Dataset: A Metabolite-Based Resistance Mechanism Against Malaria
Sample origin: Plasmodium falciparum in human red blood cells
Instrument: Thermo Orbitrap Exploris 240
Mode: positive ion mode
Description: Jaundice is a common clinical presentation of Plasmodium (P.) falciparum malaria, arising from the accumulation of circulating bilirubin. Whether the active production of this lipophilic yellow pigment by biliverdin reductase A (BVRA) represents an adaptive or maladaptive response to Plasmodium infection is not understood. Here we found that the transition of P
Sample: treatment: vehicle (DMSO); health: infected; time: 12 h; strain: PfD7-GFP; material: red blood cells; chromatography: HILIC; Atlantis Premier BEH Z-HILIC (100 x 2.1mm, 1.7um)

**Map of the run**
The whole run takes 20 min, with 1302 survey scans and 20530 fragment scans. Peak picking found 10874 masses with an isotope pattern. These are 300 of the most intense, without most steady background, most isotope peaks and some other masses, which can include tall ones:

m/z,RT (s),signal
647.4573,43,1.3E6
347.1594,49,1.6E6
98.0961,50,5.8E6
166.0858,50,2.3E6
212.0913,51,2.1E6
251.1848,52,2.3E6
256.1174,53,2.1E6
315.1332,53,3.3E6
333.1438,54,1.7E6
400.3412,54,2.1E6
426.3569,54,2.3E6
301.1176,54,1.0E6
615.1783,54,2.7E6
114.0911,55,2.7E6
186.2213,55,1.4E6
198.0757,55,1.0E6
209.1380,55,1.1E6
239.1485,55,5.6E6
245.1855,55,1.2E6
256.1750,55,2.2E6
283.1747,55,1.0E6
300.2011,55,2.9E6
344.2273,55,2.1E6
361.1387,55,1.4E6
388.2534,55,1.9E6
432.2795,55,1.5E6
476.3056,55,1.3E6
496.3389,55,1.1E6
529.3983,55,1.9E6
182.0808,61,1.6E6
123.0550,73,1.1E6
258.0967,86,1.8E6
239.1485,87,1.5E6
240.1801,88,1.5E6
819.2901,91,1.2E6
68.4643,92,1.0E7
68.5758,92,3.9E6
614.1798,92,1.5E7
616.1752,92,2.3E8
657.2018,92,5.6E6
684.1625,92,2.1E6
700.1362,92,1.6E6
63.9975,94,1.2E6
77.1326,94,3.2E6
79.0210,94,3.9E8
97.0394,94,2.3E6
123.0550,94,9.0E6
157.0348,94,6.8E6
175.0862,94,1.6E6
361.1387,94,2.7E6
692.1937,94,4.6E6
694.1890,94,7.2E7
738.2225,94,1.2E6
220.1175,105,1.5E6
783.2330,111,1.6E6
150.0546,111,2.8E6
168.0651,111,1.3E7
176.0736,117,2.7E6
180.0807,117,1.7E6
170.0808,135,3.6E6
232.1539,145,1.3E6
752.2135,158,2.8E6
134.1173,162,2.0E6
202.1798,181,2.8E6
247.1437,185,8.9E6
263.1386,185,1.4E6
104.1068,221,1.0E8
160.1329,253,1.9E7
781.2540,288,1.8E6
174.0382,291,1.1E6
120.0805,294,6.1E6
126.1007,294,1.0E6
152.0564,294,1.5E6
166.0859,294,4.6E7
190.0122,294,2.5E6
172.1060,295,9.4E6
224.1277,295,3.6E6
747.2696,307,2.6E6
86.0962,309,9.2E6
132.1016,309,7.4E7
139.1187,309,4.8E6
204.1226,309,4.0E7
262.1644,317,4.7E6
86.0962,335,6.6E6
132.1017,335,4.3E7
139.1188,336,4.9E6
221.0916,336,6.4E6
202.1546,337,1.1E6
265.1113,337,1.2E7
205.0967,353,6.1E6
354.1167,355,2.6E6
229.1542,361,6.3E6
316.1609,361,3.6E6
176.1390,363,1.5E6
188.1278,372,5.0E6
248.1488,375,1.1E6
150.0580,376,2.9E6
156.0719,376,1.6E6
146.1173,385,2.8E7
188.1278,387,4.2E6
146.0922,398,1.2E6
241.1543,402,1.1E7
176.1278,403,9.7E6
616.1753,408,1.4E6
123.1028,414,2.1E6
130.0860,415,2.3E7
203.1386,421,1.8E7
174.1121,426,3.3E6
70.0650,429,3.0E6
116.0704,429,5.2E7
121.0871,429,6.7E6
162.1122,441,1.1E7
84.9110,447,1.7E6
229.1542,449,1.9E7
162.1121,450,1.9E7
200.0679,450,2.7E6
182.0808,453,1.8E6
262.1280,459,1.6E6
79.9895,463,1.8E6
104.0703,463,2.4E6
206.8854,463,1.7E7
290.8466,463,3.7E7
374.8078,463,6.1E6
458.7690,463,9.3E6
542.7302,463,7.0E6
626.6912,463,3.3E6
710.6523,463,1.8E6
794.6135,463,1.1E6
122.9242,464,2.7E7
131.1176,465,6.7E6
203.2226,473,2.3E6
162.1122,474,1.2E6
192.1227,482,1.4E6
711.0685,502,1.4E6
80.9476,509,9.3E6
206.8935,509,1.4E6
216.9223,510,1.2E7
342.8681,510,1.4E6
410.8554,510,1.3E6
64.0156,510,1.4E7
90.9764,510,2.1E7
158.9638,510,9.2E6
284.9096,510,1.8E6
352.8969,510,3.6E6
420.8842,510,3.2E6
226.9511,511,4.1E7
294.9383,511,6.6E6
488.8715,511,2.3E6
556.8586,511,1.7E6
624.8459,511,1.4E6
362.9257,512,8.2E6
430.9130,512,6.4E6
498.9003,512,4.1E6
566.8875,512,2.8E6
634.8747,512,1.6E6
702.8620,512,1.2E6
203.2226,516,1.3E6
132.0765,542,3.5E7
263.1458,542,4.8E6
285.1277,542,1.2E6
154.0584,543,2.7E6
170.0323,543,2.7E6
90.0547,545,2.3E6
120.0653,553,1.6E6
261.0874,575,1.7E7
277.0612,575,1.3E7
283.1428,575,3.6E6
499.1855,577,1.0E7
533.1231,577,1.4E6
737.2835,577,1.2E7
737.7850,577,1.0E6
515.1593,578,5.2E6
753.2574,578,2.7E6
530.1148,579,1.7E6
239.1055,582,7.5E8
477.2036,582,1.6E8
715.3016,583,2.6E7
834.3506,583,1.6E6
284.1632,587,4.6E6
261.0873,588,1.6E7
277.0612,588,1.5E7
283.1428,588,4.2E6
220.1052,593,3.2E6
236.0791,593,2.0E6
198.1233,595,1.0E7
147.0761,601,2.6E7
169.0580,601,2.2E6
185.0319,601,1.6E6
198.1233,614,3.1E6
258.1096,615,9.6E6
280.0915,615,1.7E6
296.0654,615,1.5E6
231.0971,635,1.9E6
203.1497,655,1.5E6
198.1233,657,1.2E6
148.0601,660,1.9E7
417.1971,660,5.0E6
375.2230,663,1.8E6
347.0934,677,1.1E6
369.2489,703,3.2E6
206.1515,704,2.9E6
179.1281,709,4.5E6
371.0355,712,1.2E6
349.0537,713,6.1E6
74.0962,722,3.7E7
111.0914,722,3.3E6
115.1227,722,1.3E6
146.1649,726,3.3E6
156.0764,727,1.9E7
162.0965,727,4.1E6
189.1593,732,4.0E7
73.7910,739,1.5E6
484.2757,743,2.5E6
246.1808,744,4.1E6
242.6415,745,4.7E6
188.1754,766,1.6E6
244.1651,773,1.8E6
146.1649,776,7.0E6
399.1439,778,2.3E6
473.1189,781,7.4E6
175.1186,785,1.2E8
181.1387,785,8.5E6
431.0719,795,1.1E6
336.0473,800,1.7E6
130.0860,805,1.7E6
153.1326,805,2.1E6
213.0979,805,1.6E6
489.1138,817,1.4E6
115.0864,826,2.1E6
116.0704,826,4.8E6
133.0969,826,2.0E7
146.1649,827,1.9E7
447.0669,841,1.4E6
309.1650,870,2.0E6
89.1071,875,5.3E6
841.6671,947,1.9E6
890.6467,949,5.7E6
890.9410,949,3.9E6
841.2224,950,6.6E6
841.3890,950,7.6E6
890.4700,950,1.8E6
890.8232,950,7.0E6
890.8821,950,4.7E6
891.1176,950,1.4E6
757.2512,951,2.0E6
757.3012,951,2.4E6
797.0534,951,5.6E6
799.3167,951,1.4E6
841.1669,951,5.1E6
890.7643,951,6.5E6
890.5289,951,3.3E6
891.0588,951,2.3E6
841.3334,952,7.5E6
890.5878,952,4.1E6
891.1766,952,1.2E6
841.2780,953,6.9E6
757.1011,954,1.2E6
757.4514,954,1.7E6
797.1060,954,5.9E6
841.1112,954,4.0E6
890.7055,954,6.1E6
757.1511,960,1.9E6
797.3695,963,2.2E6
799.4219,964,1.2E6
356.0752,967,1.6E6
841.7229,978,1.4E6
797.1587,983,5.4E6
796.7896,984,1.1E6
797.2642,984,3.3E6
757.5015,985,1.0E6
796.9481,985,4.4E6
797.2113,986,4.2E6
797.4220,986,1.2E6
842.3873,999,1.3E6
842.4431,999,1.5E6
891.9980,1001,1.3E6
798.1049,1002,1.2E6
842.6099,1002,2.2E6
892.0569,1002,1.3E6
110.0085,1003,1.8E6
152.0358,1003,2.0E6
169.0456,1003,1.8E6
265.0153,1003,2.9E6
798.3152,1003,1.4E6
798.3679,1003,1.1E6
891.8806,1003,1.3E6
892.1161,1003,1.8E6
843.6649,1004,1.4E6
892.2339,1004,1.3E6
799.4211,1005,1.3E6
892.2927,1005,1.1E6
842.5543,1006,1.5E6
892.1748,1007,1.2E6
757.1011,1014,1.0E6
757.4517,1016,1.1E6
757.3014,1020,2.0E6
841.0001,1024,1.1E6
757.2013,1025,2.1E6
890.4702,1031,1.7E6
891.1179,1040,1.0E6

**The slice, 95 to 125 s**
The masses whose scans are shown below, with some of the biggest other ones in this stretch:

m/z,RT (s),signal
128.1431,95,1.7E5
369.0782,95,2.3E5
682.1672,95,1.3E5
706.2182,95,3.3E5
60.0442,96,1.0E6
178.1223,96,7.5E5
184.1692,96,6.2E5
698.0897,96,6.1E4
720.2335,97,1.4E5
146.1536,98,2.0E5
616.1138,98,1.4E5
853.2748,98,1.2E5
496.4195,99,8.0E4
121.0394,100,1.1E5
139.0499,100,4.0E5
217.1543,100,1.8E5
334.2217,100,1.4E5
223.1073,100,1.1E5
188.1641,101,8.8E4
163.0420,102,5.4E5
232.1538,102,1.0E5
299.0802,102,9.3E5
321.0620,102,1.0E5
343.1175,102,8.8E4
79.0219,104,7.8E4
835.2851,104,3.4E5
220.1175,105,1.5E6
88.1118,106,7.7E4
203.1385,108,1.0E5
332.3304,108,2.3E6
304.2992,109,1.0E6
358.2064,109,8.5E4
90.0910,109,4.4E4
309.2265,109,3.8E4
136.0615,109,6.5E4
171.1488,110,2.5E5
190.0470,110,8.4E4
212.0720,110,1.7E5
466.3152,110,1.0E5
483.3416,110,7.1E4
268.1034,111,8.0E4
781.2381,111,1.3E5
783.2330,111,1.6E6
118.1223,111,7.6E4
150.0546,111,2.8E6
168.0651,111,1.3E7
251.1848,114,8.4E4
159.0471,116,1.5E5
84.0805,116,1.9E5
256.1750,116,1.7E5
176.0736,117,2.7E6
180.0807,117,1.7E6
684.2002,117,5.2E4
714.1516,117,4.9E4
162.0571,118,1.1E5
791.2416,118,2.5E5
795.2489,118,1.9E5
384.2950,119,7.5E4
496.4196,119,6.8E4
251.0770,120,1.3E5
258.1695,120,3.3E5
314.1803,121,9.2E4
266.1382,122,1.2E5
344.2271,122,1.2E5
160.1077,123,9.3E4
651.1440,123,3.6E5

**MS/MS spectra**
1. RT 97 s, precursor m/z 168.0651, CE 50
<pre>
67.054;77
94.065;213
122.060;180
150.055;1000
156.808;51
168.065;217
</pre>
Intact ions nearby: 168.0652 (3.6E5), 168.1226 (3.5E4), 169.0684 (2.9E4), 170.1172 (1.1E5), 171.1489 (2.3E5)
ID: Ion C8H10NO3+, likely [M+H]+ of C8H9NO3; structure open. (p = 1.00). Class: Pyridines and derivatives.
Assigned peaks: 168.065 precursor; 150.055 C8H8NO2+ (loss of H2O); 122.060 C7H8NO+ (loss of CH2O2); 94.065 C6H8N+ (loss of C2H2O3); 67.054 C5H7+
Candidates for C8H9NO3 [M+H]+, with the chance of each: 15% Pyridoxal, Cc1ncc(CO)c(C=O)c1O; 85% something else

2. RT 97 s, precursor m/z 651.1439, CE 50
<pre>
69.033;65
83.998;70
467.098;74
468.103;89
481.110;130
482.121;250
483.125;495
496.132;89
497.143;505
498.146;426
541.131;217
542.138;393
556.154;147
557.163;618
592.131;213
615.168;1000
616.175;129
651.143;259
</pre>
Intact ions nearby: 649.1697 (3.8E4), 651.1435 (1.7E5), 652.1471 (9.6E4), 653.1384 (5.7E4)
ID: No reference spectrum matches. Formula: undetermined. Precursor loses HCl to 615.168. Low-mass fragments fit 69.033 C4H5O+.

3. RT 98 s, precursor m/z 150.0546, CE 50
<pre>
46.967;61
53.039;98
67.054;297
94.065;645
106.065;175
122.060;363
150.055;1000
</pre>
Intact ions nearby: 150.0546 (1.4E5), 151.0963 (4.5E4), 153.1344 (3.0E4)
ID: Comes out with scan 1, and the two masses fit one molecule, C8H9NO3, as [M+H]+ there and [M+H-H2O]+ here. That would make the ion C8H8NO2+.
Assigned peaks: 150.055 precursor; 122.060 C7H8NO+ (loss of CO); 106.065 C7H8N+ (loss of CO2); 94.065 C6H8N+ (loss of C2O2); 67.054 C5H7+ (loss of C3HNO2); 53.039 C4H5+ (loss of C4H3NO2)

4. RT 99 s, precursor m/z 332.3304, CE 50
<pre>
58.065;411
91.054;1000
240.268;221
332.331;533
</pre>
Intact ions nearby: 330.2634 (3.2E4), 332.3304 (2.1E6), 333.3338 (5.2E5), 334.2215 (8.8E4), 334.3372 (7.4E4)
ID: [M]+ of C23H42N: Benzyl-dimethyl-tetradecylammonium, CCCCCCCCCCCCCC[N+](C)(C)Cc1ccccc1, or an isomer much like it. (p = 0.97). Class: Benzene and substituted derivatives.
Assigned peaks: 332.331 precursor; 240.268 C16H34N+ (loss of C7H8); 91.054 C7H7+; 58.065 C3H8N+

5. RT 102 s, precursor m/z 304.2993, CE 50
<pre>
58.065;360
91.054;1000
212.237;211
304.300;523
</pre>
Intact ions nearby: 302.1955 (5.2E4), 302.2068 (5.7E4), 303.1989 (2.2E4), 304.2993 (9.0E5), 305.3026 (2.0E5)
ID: [M]+ of C21H38N: Benzododecinium, CCCCCCCCCCCC[N+](C)(C)Cc1ccccc1, or an isomer much like it. (p = 0.97). Class: Benzene and substituted derivatives.
Assigned peaks: 304.300 precursor; 212.237 C14H30N+ (loss of C7H8); 91.054 C7H7+; 58.065 C3H8N+

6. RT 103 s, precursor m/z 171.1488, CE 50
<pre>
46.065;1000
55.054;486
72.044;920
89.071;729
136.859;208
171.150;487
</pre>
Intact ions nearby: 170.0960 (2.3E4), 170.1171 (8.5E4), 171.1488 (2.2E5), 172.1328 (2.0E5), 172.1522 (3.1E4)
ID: Ion C9H19N2O+, likely [M+H]+ of C9H18N2O; structure open. (p = 0.99). Class: Organic carbonic acids and derivatives.
Assigned peaks: 171.150 precursor; 89.071 C3H9N2O+ (loss of C6H10); 72.044 C3H6NO+ (loss of C6H13N); 55.054 C4H7+; 46.065 C2H8N+
Candidates for C9H18N2O [M+H]+, with the chance of each: 19% 3-Cyclohexyl-1,1-dimethylurea, CN(C)C(=O)NC1CCCCC1; 81% something else

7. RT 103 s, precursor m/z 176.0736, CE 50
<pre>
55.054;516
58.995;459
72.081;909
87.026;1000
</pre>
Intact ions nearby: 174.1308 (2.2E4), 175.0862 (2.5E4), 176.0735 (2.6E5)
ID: Ion C7H14NO2S+, likely [M+H]+ of C7H13NO2S; structure open. (p = 0.96). Class: Carboxylic acids and derivatives.
Assigned peaks: 87.026 C4H7S+ (loss of C3H7NO2); 72.081 C4H10N+; 58.995 C2H3S+; 55.054 C4H7+
Candidates for C7H13NO2S [M+H]+, with the chance of each: 14% 2-propyl-1,3-thiazolidine-4-carboxylic acid, CCCC1NC(C(=O)O)CS1; 8% 2-propan-2-yl-1,3-thiazolidine-4-carboxylic acid, CC(C)C1NC(C(=O)O)CS1; 78% something else

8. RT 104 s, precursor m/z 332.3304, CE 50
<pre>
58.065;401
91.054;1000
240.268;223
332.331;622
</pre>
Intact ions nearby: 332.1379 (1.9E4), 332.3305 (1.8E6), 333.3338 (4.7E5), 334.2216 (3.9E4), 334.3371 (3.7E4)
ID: [M]+ of C23H42N: Benzyl-dimethyl-tetradecylammonium, CCCCCCCCCCCCCC[N+](C)(C)Cc1ccccc1, or an isomer much like it. (p = 0.96).
Assigned peaks: 332.331 precursor; 240.268 C16H34N+ (loss of C7H8); 91.054 C7H7+; 58.065 C3H8N+

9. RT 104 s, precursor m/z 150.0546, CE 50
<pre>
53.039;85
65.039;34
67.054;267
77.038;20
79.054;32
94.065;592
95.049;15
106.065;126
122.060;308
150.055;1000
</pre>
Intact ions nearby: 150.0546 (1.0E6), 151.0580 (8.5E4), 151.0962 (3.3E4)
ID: Appears at about the same time as scan 1, and the two masses fit one molecule, C8H9NO3, as [M+H]+ there and [M+H-H2O]+ here. That would make the ion C8H8NO2+.
Assigned peaks: 150.055 precursor; 122.060 C7H8NO+ (loss of CO); 106.065 C7H8N+ (loss of CO2); 94.065 C6H8N+ (loss of C2O2); 79.054 C6H7+ (loss of C2HNO2); 67.054 C5H7+ (loss of C3HNO2); 65.039 C5H5+ (loss of C3H3NO2); 53.039 C4H5+ (loss of C4H3NO2)

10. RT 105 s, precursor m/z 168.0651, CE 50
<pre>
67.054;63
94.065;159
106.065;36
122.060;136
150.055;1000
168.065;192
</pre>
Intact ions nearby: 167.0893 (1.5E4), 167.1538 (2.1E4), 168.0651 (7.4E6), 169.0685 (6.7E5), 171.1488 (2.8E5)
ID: Ion C8H10NO3+, likely [M+H]+ of C8H9NO3; structure open. (p = 1.00). Class: Pyridines and derivatives.
Assigned peaks: 168.065 precursor; 150.055 C8H8NO2+ (loss of H2O); 122.060 C7H8NO+ (loss of CH2O2); 94.065 C6H8N+ (loss of C2H2O3); 67.054 C5H7+
Candidates for C8H9NO3 [M+H]+, with the chance of each: 15% Pyridoxal, Cc1ncc(CO)c(C=O)c1O; 85% something else

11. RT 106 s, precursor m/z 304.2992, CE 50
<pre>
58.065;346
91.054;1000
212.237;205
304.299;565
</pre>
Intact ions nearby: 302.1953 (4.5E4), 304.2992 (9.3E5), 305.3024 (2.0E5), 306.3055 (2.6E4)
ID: [M]+ of C21H38N: Benzododecinium, CCCCCCCCCCCC[N+](C)(C)Cc1ccccc1, or an isomer much like it. (p = 0.97).
Assigned peaks: 304.299 precursor; 212.237 C14H30N+ (loss of C7H8); 91.054 C7H7+; 58.065 C3H8N+

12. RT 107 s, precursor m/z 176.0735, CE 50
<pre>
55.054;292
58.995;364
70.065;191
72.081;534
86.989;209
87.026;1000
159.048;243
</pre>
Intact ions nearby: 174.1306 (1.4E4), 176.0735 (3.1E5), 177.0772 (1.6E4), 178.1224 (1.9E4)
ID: Ion C7H14NO2S+, likely [M+H]+ of C7H13NO2S; structure open. (p = 0.97). Class: Carboxylic acids and derivatives.
Assigned peaks: 159.048 C7H11O2S+ (loss of NH3); 87.026 C4H7S+ (loss of C3H7NO2); 86.989 C3H3OS+ (loss of C4H11NO); 72.081 C4H10N+; 70.065 C4H8N+; 58.995 C2H3S+; 55.054 C4H7+
Candidates for C7H13NO2S [M+H]+, with the chance of each: 14% 2-propyl-1,3-thiazolidine-4-carboxylic acid, CCCC1NC(C(=O)O)CS1; 8% 2-propan-2-yl-1,3-thiazolidine-4-carboxylic acid, CC(C)C1NC(C(=O)O)CS1; 78% something else

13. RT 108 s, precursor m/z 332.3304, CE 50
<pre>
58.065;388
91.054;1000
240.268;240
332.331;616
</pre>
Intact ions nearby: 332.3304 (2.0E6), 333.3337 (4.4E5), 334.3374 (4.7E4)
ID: [M]+ of C23H42N: Benzyl-dimethyl-tetradecylammonium, CCCCCCCCCCCCCC[N+](C)(C)Cc1ccccc1, or an isomer much like it. (p = 0.97). Class: Benzene and substituted derivatives.
Assigned peaks: 332.331 precursor; 240.268 C16H34N+ (loss of C7H8); 91.054 C7H7+; 58.065 C3H8N+

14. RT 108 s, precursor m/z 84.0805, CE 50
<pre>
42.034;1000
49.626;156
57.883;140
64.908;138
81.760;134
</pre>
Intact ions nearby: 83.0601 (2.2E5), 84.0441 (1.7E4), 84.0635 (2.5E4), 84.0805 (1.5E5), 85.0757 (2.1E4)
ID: Composition C5H10N+; not identified further. May be an in-source fragment. (p = 0.99).
Assigned peaks: 42.034 C2H4N+ (loss of C3H6)

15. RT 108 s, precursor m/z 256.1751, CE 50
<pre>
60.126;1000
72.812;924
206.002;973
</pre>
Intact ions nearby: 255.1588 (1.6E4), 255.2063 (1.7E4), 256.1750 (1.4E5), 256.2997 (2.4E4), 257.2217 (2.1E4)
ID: Tentative composition C10H26NO6+. This ion alone may not settle the call. Some main peaks are unassigned, so the spectrum may be mixed.

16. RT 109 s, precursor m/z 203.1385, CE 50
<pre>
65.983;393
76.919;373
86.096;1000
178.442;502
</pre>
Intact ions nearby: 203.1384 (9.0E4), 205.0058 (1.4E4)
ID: Ion C9H19N2O3+, likely [M+H]+ of C9H18N2O3; structure open. Some main peaks are unassigned, so the spectrum may be mixed.

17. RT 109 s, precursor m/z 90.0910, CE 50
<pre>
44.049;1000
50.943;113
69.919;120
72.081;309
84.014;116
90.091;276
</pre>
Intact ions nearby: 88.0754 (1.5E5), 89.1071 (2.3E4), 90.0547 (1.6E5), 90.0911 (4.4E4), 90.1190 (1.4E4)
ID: Ion C4H12NO+, likely [M+H]+ of C4H11NO; structure open. (p = 0.85) Class: Organonitrogen compounds. The spectrum may be mixed.
Assigned peaks: 90.091 precursor; 72.081 C4H10N+ (loss of H2O); 44.049 C2H6N+ (loss of C2H6O)
Candidates for C4H11NO [M+H]+, with the chance of each: 48% Dimethylethanolamine, CN(C)CCO; 5% 2-(ethylamino)ethanol, CCNCCO; 47% something else

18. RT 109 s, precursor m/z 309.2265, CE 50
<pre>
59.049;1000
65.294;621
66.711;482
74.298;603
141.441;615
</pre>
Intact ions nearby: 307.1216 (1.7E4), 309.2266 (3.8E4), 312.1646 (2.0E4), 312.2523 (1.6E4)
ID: Composition C15H33O6+; not identified further. This scan alone may not settle the call. Some main peaks are unassigned, so the spectrum may be mixed.

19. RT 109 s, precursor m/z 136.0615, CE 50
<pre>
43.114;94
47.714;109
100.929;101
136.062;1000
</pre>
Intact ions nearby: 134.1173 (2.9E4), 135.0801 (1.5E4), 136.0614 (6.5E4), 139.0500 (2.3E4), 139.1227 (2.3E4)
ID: Composition C5H6N5+; not identified further. This scan alone may not settle the call.

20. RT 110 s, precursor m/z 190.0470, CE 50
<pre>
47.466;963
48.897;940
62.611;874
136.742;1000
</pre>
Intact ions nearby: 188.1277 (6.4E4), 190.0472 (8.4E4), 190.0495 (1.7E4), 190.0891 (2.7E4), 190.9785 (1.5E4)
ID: This mass peaks at the same time as that of scan 1, and together they fit one molecule, C8H9NO3, as [M+H]+ there and [M+Na]+ here. That would make the ion C8H9NNaO3+.

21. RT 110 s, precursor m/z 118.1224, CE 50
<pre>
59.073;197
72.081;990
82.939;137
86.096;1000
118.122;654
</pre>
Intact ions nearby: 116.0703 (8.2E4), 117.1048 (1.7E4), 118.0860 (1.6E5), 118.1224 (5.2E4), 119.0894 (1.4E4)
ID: Ion C6H16NO+, likely [M+H]+ of C6H15NO; structure open. (p = 0.76) The spectrum may be mixed.
Assigned peaks: 118.122 precursor; 86.096 C5H12N+ (loss of CH4O); 72.081 C4H10N+ (loss of C2H6O)

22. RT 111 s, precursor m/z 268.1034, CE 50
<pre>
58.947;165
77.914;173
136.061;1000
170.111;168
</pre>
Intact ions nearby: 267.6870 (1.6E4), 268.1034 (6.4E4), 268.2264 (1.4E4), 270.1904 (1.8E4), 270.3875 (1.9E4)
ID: Composition C10H14N5O4+; not identified further. (p = 0.93).
Assigned peaks: 136.061 C5H6N5+
Candidates for C10H13N5O4 [M+H]+, with the chance of each: 15% 2-(hydroxymethyl)-5-(2-imino-1H-purin-9-yl)oxolane-3,4-diol, N=c1nc2c(c[nH]1)ncn2C1OC(CO)C(O)C1O; 6% Adenosine, Nc1ncnc2c1ncn2C1OC(CO)C(O)C1O; 4% 2-(6-aminopurin-9-yl)oxane-3,4,5-triol, Nc1ncnc2c1ncn2C1OCC(O)C(O)C1O; 75% something else

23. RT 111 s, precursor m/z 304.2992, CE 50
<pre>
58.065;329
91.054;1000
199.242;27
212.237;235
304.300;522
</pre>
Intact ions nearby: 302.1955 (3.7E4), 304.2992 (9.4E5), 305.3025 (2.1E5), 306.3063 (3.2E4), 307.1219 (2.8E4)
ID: [M]+ of C21H38N: Benzododecinium, CCCCCCCCCCCC[N+](C)(C)Cc1ccccc1, or an isomer much like it. (p = 0.97). Class: Benzene and substituted derivatives.
Assigned peaks: 304.300 precursor; 212.237 C14H30N+ (loss of C7H8); 91.054 C7H7+; 58.065 C3H8N+

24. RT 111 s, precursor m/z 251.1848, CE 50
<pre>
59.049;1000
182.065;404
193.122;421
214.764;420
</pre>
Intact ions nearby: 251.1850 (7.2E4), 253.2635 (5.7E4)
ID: Tentative composition C12H27O5+. Some main peaks are unassigned, so the spectrum may be mixed.

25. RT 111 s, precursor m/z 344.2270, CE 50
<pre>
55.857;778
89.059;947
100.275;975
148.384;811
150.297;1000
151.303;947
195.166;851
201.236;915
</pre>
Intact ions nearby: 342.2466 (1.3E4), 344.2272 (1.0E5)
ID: Tentative composition C14H34NO8+. Some main peaks are unassigned, so the spectrum may be mixed.

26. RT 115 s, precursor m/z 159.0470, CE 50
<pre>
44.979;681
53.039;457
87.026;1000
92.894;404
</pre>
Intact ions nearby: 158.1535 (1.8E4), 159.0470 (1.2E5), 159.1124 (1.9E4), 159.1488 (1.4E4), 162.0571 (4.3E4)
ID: This mass peaks at the same time as that of scan 7, and the two masses fit one molecule, C7H13NO2S, as [M+H]+ there and [M+H-NH3]+ here. So this ion is probably C7H11O2S+.
Assigned peaks: 87.026 C4H7S+ (loss of C3H4O2); 53.039 C4H5+; 44.979 CHS+
Candidates for C7H10O2S [M+H]+, with the chance of each: 19% thiolan-3-yl prop-2-enoate, C=CC(=O)OC1CCSC1; 18% 2-(thiiran-2-yl)ethyl prop-2-enoate, C=CC(=O)OCCC1CS1; 5% 4-sulfanylidenebutyl prop-2-enoate, C=CC(=O)OCCCC=S; 58% something else

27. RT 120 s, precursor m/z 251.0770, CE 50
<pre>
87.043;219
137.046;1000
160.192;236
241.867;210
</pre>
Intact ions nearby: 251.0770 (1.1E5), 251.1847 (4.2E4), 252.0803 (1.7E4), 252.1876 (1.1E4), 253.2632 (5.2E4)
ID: Composition C10H11N4O4+; not identified further. (p = 0.93).
Assigned peaks: 137.046 C5H5N4O+; 87.043 C4H7O2+

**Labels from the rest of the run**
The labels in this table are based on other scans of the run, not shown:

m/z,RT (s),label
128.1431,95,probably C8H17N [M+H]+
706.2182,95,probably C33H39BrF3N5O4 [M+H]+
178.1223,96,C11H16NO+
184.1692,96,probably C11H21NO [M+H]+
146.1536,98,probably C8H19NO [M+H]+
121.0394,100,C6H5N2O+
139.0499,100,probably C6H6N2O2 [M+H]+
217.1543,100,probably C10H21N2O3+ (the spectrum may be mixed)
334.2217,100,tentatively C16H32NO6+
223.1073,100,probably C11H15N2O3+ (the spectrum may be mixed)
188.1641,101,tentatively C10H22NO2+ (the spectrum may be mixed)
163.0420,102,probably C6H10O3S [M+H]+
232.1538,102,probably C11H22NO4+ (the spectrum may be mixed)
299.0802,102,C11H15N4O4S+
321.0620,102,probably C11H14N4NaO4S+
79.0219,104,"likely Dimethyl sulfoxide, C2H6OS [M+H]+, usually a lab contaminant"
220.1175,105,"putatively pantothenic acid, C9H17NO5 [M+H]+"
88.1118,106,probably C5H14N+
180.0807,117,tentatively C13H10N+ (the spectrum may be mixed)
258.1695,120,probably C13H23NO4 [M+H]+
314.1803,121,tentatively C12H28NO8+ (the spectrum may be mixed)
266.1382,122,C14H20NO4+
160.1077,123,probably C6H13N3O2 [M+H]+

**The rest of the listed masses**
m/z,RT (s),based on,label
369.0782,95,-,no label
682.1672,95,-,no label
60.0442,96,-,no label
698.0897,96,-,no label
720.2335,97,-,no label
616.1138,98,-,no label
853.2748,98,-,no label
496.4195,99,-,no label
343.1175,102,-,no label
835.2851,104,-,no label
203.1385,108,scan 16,probably C9H18N2O3 [M+H]+ (the spectrum may be mixed)
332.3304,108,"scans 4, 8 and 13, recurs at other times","Benzyl-dimethyl-tetradecylammonium or an isomer, C23H42N [M]+, usually a lab contaminant (perhaps background, or a peak's tail)"
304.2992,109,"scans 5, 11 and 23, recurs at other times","Benzododecinium or an isomer, C21H38N [M]+, usually a lab contaminant (perhaps background, or a peak's tail)"
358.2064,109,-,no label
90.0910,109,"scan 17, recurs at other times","probably C4H11NO [M+H]+ (the spectrum may be mixed) (perhaps background, or a peak's tail)"
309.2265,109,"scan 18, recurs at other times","probably C15H33O6+ (the spectrum may be mixed) (perhaps background, or a peak's tail)"
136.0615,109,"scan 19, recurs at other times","probably C5H6N5+ (perhaps background, or a peak's tail)"
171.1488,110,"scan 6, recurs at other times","probably C9H18N2O [M+H]+ (perhaps background, or a peak's tail)"
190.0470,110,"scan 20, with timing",probably [M+Na]+ of the molecule that gives 168.0651 (C8H9NO3)
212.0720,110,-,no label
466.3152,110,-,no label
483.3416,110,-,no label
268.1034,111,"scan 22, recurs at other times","C10H14N5O4+ (perhaps background, or a peak's tail)"
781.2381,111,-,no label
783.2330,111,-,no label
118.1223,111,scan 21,probably C6H15NO [M+H]+ (the spectrum may be mixed)
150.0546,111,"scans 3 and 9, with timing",probably [M+H-H2O]+ of the molecule that gives 168.0651 (C8H9NO3)
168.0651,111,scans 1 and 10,probably C8H9NO3 [M+H]+
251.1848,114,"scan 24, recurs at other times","tentatively C12H27O5+ (the spectrum may be mixed) (perhaps background, or a peak's tail)"
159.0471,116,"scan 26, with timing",probably [M+H-NH3]+ of the molecule that gives 176.0736 (C7H13NO2S)
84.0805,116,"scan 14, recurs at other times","C5H10N+ (perhaps background, or a peak's tail)"
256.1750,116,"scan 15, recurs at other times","tentatively C10H26NO6+ (the spectrum may be mixed) (perhaps background, or a peak's tail)"
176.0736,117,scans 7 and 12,probably C7H13NO2S [M+H]+
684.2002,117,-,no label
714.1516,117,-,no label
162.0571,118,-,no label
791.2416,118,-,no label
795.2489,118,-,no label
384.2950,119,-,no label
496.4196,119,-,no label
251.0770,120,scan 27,C10H11N4O4+
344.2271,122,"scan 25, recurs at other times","tentatively C14H34NO8+ (the spectrum may be mixed) (perhaps background, or a peak's tail)"
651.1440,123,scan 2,no label

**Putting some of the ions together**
- At 111 s, 3 masses probably come from one molecule, C8H9NO3: 168.0651 [M+H]+, 190.0470 [M+Na]+ and 150.0546 [M+H-H2O]+.
- At 117 s, 2 masses probably come from one molecule, C7H13NO2S: 176.0736 [M+H]+ and 159.0471 [M+H-NH3]+.